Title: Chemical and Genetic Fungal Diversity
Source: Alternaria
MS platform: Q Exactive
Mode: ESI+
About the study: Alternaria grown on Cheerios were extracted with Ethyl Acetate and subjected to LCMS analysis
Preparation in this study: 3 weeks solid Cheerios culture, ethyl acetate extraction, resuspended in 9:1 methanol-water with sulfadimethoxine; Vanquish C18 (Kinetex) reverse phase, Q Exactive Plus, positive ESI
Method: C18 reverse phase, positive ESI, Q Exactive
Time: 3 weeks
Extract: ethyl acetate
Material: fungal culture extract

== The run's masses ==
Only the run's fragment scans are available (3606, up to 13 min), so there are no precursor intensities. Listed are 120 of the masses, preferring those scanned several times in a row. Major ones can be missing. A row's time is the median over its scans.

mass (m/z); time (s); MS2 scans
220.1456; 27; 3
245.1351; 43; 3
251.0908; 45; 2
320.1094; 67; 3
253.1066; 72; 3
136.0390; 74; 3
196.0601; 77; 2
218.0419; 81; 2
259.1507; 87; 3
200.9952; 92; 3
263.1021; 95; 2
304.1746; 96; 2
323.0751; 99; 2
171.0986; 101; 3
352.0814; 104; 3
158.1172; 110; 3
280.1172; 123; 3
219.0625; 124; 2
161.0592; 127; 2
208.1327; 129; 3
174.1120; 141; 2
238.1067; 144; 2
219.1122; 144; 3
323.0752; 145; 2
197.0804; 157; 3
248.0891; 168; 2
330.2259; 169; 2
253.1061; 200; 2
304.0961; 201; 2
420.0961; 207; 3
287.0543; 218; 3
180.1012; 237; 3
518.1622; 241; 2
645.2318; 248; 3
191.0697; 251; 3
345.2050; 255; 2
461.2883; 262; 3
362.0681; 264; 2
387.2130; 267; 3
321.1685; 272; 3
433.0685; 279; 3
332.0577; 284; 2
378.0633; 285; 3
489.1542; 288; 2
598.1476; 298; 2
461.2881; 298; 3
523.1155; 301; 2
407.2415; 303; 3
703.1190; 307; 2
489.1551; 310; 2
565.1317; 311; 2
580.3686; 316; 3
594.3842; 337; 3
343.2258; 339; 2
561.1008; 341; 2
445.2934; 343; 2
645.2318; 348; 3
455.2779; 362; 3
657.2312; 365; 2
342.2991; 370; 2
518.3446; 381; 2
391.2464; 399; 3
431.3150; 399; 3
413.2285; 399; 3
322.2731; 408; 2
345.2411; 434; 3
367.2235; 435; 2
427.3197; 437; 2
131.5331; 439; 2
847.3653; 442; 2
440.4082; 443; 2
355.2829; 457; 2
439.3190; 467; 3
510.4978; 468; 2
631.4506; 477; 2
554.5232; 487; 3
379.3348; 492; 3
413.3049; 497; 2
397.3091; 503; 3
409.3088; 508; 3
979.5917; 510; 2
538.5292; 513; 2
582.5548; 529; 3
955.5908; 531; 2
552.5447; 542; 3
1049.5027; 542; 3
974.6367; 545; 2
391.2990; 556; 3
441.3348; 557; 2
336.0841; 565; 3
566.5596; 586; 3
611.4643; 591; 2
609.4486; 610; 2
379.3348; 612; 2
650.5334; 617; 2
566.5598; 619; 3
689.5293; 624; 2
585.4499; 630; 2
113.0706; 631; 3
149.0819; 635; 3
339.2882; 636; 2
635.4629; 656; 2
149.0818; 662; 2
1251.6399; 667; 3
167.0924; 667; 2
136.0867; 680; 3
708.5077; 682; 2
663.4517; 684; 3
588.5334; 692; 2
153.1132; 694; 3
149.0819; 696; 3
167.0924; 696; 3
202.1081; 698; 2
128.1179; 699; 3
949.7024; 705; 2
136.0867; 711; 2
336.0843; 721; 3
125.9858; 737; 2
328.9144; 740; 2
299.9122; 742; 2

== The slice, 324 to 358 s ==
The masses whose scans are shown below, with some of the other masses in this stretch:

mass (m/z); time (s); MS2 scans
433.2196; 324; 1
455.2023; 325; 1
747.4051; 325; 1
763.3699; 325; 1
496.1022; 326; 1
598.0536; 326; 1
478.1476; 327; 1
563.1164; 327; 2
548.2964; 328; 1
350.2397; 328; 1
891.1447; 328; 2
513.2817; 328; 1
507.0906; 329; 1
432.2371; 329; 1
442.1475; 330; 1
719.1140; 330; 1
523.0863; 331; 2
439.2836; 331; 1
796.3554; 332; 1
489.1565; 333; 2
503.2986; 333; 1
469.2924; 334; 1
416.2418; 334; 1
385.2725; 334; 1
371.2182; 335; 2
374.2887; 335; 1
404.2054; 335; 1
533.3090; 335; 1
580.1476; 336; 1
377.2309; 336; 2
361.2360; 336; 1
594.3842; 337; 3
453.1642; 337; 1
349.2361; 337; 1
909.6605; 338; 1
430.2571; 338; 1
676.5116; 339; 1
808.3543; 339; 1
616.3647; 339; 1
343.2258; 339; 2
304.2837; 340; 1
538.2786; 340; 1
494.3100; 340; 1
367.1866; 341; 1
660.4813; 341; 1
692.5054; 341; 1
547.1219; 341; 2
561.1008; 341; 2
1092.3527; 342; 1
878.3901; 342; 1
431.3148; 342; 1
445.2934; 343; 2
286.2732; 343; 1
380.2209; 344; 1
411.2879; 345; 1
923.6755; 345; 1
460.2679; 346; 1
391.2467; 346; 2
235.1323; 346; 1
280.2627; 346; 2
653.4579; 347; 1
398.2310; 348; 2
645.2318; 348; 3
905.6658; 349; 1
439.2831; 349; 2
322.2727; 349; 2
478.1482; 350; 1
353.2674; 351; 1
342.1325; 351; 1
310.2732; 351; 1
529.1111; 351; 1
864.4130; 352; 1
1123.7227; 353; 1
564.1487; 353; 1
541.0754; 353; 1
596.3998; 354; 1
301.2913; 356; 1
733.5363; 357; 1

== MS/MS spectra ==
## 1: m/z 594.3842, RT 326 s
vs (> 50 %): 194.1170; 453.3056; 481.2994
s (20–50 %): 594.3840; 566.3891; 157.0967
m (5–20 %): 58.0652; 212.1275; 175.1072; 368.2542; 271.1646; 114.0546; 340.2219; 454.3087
Ion C30H52N5O7+, likely [M+H]+ of C30H51N5O7; structure open. Estimated probability 1.00. Class: Peptidomimetics.
Chance of each structure for C30H51N5O7 [M+H]+: Destruxin B, CCC(C)C1N=C(O)C2CCCN2C(=O)C(CC(C)C)OC(=O)CCN=C(O)C(C)N(C)C(=O)C(C(C)C)N(C)C1=O (11%); Bursaphelocide-B, CCC(C)C1N=C(O)C2CCCN2C(=O)C(C(C)CC)OC(=O)CCN=C(O)C(C)N(C)C(=O)C(C(C)C)N(C)C1=O (4%); other (85%)

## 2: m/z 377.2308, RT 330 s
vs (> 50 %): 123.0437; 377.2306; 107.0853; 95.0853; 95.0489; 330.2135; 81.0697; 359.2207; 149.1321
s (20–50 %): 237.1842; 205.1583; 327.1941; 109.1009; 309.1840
Fragment formulas: 359.2207 C22H31O4+, 123.0437 C7H7O2+, 107.0853 C8H11+, 95.0853 C7H11+, 95.0489 C6H7O+, 81.0697 C6H9+. Ion formula C22H33O5+; adduct and structure open. Estimated probability 1.00. Class: Prenol lipids.

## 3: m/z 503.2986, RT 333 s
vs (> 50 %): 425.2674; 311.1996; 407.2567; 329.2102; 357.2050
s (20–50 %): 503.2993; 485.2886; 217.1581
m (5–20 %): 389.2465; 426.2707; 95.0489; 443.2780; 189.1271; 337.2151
Ion formula C29H43O7+; adduct and structure open. Estimated probability 0.99.

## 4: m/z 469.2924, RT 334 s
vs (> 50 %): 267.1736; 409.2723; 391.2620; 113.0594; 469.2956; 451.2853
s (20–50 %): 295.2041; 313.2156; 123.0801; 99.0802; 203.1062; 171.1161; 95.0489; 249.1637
Ion formula C29H41O5+; adduct and structure open. Estimated probability 0.98. Class: Steroids and steroid derivatives.

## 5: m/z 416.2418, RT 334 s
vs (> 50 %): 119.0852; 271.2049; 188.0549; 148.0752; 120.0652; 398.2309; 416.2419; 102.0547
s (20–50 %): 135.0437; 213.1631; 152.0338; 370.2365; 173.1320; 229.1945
Peaks explained: 271.2049 C19H27O+, 188.0549 C7H10NO5+, 148.0752 C9H10NO+, 119.0852 C9H11+. Ion C24H34NO5+, likely [M+H]+ of C24H33NO5; structure open. Estimated probability 0.89.

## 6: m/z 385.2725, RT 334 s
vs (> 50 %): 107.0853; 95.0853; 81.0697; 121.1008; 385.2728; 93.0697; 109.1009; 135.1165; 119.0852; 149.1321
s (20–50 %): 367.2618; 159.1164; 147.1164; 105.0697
Assigned ions: 121.1008 C9H13+, 109.1009 C8H13+, 107.0853 C8H11+, 95.0853 C7H11+, 93.0697 C7H9+, 81.0697 C6H9+. Ion formula C25H37O3+; adduct and structure open. Estimated probability 1.00.

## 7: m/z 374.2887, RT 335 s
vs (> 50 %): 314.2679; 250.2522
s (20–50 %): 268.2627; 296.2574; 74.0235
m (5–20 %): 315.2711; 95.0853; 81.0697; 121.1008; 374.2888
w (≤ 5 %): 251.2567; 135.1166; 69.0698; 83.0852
Ion C20H40NO5+, likely [M+H]+ of C20H39NO5; structure open. Estimated probability 0.96. Class: Carboxylic acids and derivatives.
Chance of each structure for C20H39NO5 [M+H]+: CCCCCCCCCCCCCC(CC(O)C(N)C(=O)O)OC(C)=O (in silico) (12%); other (88%)

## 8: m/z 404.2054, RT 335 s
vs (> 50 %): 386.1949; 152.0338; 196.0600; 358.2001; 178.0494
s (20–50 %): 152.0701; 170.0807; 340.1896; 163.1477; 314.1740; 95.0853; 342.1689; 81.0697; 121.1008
Assigned product ions: 386.1949 C22H28NO5+, 358.2001 C21H28NO4+, 196.0600 C9H10NO4+, 178.0494 C9H8NO3+, 152.0701 C8H10NO2+, 152.0338 C7H6NO3+. Ion C22H30NO6+, likely [M+H]+ of C22H29NO6; structure open. Estimated probability 0.98.

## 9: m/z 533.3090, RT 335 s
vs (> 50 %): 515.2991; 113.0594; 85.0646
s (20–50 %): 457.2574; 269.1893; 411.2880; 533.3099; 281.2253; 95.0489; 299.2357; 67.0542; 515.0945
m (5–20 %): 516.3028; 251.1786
Peaks explained: 515.2991 C30H43O7+, 457.2574 C27H37O6+, 411.2880 C27H39O3+, 269.1893 C19H25O+, 113.0594 C6H9O2+, 85.0646 C5H9O+. Ion formula C30H45O8+; adduct and structure open. Estimated probability 0.99.

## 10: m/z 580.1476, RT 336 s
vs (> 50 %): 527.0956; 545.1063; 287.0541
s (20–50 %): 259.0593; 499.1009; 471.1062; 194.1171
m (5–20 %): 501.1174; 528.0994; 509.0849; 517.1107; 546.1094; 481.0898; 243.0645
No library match. Formula: undetermined.

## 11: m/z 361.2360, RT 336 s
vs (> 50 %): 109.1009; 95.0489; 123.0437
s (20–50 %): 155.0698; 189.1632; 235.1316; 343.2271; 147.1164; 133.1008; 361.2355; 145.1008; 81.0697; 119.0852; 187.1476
Ion formula C22H33O4+; adduct and structure open. Estimated probability 1.00. Class: Prenol lipids.

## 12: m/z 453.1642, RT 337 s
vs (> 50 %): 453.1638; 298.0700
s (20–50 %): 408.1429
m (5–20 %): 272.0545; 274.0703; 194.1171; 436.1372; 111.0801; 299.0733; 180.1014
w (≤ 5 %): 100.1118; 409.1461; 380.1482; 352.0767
Ion formula C24H25N2O7+; adduct and structure open. Estimated probability 0.93.

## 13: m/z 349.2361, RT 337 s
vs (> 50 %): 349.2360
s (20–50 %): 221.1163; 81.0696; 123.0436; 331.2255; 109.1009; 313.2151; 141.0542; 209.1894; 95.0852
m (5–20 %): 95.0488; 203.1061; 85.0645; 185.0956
Ion formula C21H33O4+; adduct and structure open. Estimated probability 1.00. Class: Prenol lipids.

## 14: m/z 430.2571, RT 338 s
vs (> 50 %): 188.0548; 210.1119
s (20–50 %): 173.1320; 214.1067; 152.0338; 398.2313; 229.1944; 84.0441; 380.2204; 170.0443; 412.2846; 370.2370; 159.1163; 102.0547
Fragment formulas: 210.1119 C11H16NO3+, 188.0548 C7H10NO5+, 173.1320 C13H17+. Ion C25H36NO5+, likely [M+H]+ of C25H35NO5; structure open. Estimated probability 0.91.

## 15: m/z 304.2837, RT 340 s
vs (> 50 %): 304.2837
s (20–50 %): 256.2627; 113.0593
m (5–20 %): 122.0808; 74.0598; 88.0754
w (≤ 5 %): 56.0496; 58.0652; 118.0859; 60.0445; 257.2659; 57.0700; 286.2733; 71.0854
Assigned ions: 256.2627 C16H34NO+, 122.0808 C4H12NO3+, 113.0593 C6H9O2+, 88.0754 C4H10NO+, 74.0598 C3H8NO+, 56.0496 C3H6N+. Ion formula C17H38NO3+; adduct and structure open. Estimated probability 0.99. Class: Organonitrogen compounds.

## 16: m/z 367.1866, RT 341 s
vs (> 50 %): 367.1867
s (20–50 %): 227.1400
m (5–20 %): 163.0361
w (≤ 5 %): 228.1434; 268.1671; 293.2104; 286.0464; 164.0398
Ion C21H28NaO4+, likely [M+Na]+ of C21H28O4; structure open. Estimated probability 0.90.
Chance of each structure for C21H28O4 [M+Na]+: CC1CC(=O)C2=C(O1)OC1(C)CCC3C(C)(C)C=CC(=O)C3(C)C1C2 (16%); CC1CC2=C(CC3C(C)(CCC4C(C)(C)C=CC(=O)C43C)O2)C(=O)O1 (9%); CC(C=O)=CCCC(C)C1=CCC2(C)OC3=C(CC12)C(=O)CCC3O (5%); other (70%)

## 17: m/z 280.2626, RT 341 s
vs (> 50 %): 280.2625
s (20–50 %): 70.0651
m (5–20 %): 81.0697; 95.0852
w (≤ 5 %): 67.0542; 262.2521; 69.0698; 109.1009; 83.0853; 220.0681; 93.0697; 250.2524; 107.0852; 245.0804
Ion formula C18H34NO+; adduct and structure open. Estimated probability 0.99.

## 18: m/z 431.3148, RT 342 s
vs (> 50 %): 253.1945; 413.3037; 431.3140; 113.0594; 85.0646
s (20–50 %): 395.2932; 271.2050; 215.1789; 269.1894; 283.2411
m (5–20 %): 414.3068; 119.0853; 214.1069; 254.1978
Tentative composition C27H43O4+. Estimated probability 0.81. Class: Steroids and steroid derivatives.

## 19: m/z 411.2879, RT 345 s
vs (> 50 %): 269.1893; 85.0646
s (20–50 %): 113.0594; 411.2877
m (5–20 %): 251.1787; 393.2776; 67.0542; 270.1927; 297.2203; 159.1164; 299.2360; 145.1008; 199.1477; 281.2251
Ion formula C27H39O3+; adduct and structure open. Estimated probability 1.00. Class: Steroids and steroid derivatives.

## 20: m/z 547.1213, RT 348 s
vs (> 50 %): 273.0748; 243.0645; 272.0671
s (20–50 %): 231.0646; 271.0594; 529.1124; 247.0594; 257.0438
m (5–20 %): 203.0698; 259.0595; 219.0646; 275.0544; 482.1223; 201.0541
Ion C29H23O11+, likely [M+H]+ of C29H22O11; structure open. Estimated probability 0.91.

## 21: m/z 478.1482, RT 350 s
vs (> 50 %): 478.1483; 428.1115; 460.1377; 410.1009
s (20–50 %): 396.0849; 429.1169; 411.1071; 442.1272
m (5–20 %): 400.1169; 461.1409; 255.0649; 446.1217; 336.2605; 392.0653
Ion formula C26H24NO8+; adduct and structure open. Estimated probability 0.96.

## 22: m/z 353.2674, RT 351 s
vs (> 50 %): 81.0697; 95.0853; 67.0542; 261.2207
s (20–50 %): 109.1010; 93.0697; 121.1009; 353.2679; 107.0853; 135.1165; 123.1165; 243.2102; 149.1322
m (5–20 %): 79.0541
[M+H]+ of MG 18:3, C21H36O4. Estimated probability 0.93.

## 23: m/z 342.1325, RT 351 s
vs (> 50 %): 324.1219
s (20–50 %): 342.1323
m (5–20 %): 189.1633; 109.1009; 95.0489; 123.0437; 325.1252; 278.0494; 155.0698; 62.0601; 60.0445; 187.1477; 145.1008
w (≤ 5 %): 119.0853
Ion C19H20NO5+, likely [M+H]+ of C19H19NO5; structure open. Estimated probability 0.84.

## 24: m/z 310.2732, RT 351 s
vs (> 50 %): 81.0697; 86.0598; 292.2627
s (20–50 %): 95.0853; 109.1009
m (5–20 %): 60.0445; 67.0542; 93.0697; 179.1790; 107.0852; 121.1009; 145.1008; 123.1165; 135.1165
Fragments: 292.2627 C19H34NO+, 109.1009 C8H13+, 95.0853 C7H11+, 86.0598 C4H8NO+, 81.0697 C6H9+, 60.0445 C2H6NO+. Ion formula C19H36NO2+; adduct and structure open. Estimated probability 1.00.

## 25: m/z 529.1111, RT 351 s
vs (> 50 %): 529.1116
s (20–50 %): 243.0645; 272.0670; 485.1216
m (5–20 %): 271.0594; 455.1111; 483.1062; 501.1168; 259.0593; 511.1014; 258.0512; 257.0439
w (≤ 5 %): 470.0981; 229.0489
Ion formula C29H21O10+; adduct and structure open. Estimated probability 1.00.

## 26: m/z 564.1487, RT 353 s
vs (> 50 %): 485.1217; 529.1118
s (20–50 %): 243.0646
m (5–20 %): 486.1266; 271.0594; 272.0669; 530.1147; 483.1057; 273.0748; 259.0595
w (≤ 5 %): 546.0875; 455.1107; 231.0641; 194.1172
Ion C29H26NO11+, likely [M+NH4]+ of C29H22O11; structure open. Estimated probability 0.96.

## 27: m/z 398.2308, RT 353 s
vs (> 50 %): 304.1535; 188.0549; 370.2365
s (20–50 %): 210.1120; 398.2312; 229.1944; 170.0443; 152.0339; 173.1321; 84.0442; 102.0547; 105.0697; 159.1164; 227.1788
Ion C24H32NO4+, likely [M+H]+ of C24H31NO4; structure open. Estimated probability 0.95.
Chance of each structure for C24H31NO4 [M+H]+: Altercrasin E, CC=CC1C=C2C=CC3CC(C)CCC3C2(C)C(=O)C12C(=O)NC(C(C)O)C2=O (10%); CC=CC=CC1C=CC2CC(C)C=CC2C1(C)C(O)=C1C(=O)NC(C(C)O)C1=O (in silico) (10%); other (80%)

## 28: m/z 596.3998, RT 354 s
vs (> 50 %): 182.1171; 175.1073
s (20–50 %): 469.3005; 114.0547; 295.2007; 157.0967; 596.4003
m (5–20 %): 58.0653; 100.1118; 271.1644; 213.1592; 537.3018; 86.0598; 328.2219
Ion C30H54N5O7+, likely [M+H]+ of C30H53N5O7; structure open. Estimated probability 0.99. Class: Peptidomimetics.

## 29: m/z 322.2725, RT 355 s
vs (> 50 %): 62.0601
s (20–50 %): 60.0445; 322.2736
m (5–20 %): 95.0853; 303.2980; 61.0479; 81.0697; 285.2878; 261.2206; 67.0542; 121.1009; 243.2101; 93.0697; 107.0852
Assigned ions: 261.2206 C18H29O+, 95.0853 C7H11+, 81.0697 C6H9+, 67.0542 C5H7+, 62.0601 C2H8NO+, 60.0445 C2H6NO+. Level 3: NAE 18:3 | C20H35NO2 | [M+H]+.

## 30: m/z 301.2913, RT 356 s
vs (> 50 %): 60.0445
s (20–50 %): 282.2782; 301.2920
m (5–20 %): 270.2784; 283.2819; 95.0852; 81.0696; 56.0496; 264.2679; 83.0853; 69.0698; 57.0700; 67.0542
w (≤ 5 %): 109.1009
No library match. Formula: undetermined. By mass alone: 95.0852 C7H11+, 83.0853 C6H11+, 81.0696 C6H9+, 60.0445 C2H6NO+, 56.0496 C3H6N+.

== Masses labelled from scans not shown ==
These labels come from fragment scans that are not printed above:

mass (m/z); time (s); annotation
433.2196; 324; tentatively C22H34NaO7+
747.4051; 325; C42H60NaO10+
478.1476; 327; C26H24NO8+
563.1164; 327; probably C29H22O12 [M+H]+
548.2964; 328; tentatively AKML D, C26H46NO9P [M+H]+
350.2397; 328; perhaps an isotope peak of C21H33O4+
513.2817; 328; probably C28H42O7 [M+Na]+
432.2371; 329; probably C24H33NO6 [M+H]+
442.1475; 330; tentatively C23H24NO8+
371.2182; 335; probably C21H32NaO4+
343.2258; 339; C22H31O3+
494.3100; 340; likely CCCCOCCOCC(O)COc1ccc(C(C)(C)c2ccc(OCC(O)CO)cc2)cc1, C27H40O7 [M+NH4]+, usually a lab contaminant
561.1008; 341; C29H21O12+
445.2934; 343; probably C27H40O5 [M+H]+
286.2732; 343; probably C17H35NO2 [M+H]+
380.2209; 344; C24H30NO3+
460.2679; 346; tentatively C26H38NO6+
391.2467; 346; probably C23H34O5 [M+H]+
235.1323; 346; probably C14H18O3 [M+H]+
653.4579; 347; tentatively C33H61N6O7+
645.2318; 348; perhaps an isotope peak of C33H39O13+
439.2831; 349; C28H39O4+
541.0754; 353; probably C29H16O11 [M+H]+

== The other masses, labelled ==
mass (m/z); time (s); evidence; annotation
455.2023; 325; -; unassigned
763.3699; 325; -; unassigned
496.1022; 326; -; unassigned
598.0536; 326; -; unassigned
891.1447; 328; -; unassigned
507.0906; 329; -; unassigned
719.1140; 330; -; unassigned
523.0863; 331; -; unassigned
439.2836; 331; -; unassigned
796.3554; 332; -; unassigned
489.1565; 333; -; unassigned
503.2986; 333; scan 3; C29H43O7+
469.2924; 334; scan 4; C29H41O5+
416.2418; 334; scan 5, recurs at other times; probably C24H33NO5 [M+H]+ (perhaps background, or a peak's tail)
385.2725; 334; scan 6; C25H37O3+
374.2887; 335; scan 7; probably C20H39NO5 [M+H]+
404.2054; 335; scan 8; probably C22H29NO6 [M+H]+
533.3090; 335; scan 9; C30H45O8+
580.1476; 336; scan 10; unassigned
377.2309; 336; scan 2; C22H33O5+
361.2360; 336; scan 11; C22H33O4+
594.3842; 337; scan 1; probably C30H51N5O7 [M+H]+
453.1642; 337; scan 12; C24H25N2O7+
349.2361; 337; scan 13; C21H33O4+
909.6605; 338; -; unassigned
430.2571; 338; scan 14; probably C25H35NO5 [M+H]+
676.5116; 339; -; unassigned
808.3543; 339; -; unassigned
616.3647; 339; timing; probably [M+Na]+ of the molecule that gives 594.3842 (C30H51N5O7)
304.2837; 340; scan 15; C17H38NO3+
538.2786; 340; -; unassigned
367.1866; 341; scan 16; probably C21H28O4 [M+Na]+
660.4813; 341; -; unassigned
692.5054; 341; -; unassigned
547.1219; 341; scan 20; probably C29H22O11 [M+H]+
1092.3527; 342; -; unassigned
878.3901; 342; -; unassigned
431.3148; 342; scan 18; tentatively C27H43O4+
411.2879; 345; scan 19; C27H39O3+
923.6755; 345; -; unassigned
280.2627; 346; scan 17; C18H34NO+
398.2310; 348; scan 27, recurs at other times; probably C24H31NO4 [M+H]+ (perhaps background, or a peak's tail)
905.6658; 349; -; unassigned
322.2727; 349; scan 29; NAE 18:3, C20H35NO2 [M+H]+
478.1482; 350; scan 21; C26H24NO8+
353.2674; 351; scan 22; MG 18:3, C21H36O4 [M+H]+
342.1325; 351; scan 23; probably C19H19NO5 [M+H]+
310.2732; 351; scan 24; C19H36NO2+
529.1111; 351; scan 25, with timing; probably [M+H-H2O]+ of the molecule that gives 564.1487 (C29H22O11)
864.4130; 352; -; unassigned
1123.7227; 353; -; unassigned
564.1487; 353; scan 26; probably C29H22O11 [M+NH4]+
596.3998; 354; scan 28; probably C30H53N5O7 [M+H]+
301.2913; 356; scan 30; unassigned
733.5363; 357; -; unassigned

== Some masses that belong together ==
- At 337 s, 2 masses probably come from one molecule, C30H51N5O7: 594.3842 [M+H]+ and 616.3647 [M+Na]+.
- At 353 s, 2 masses probably come from one molecule, C29H22O11: 564.1487 [M+NH4]+ and 529.1111 [M+H-H2O]+.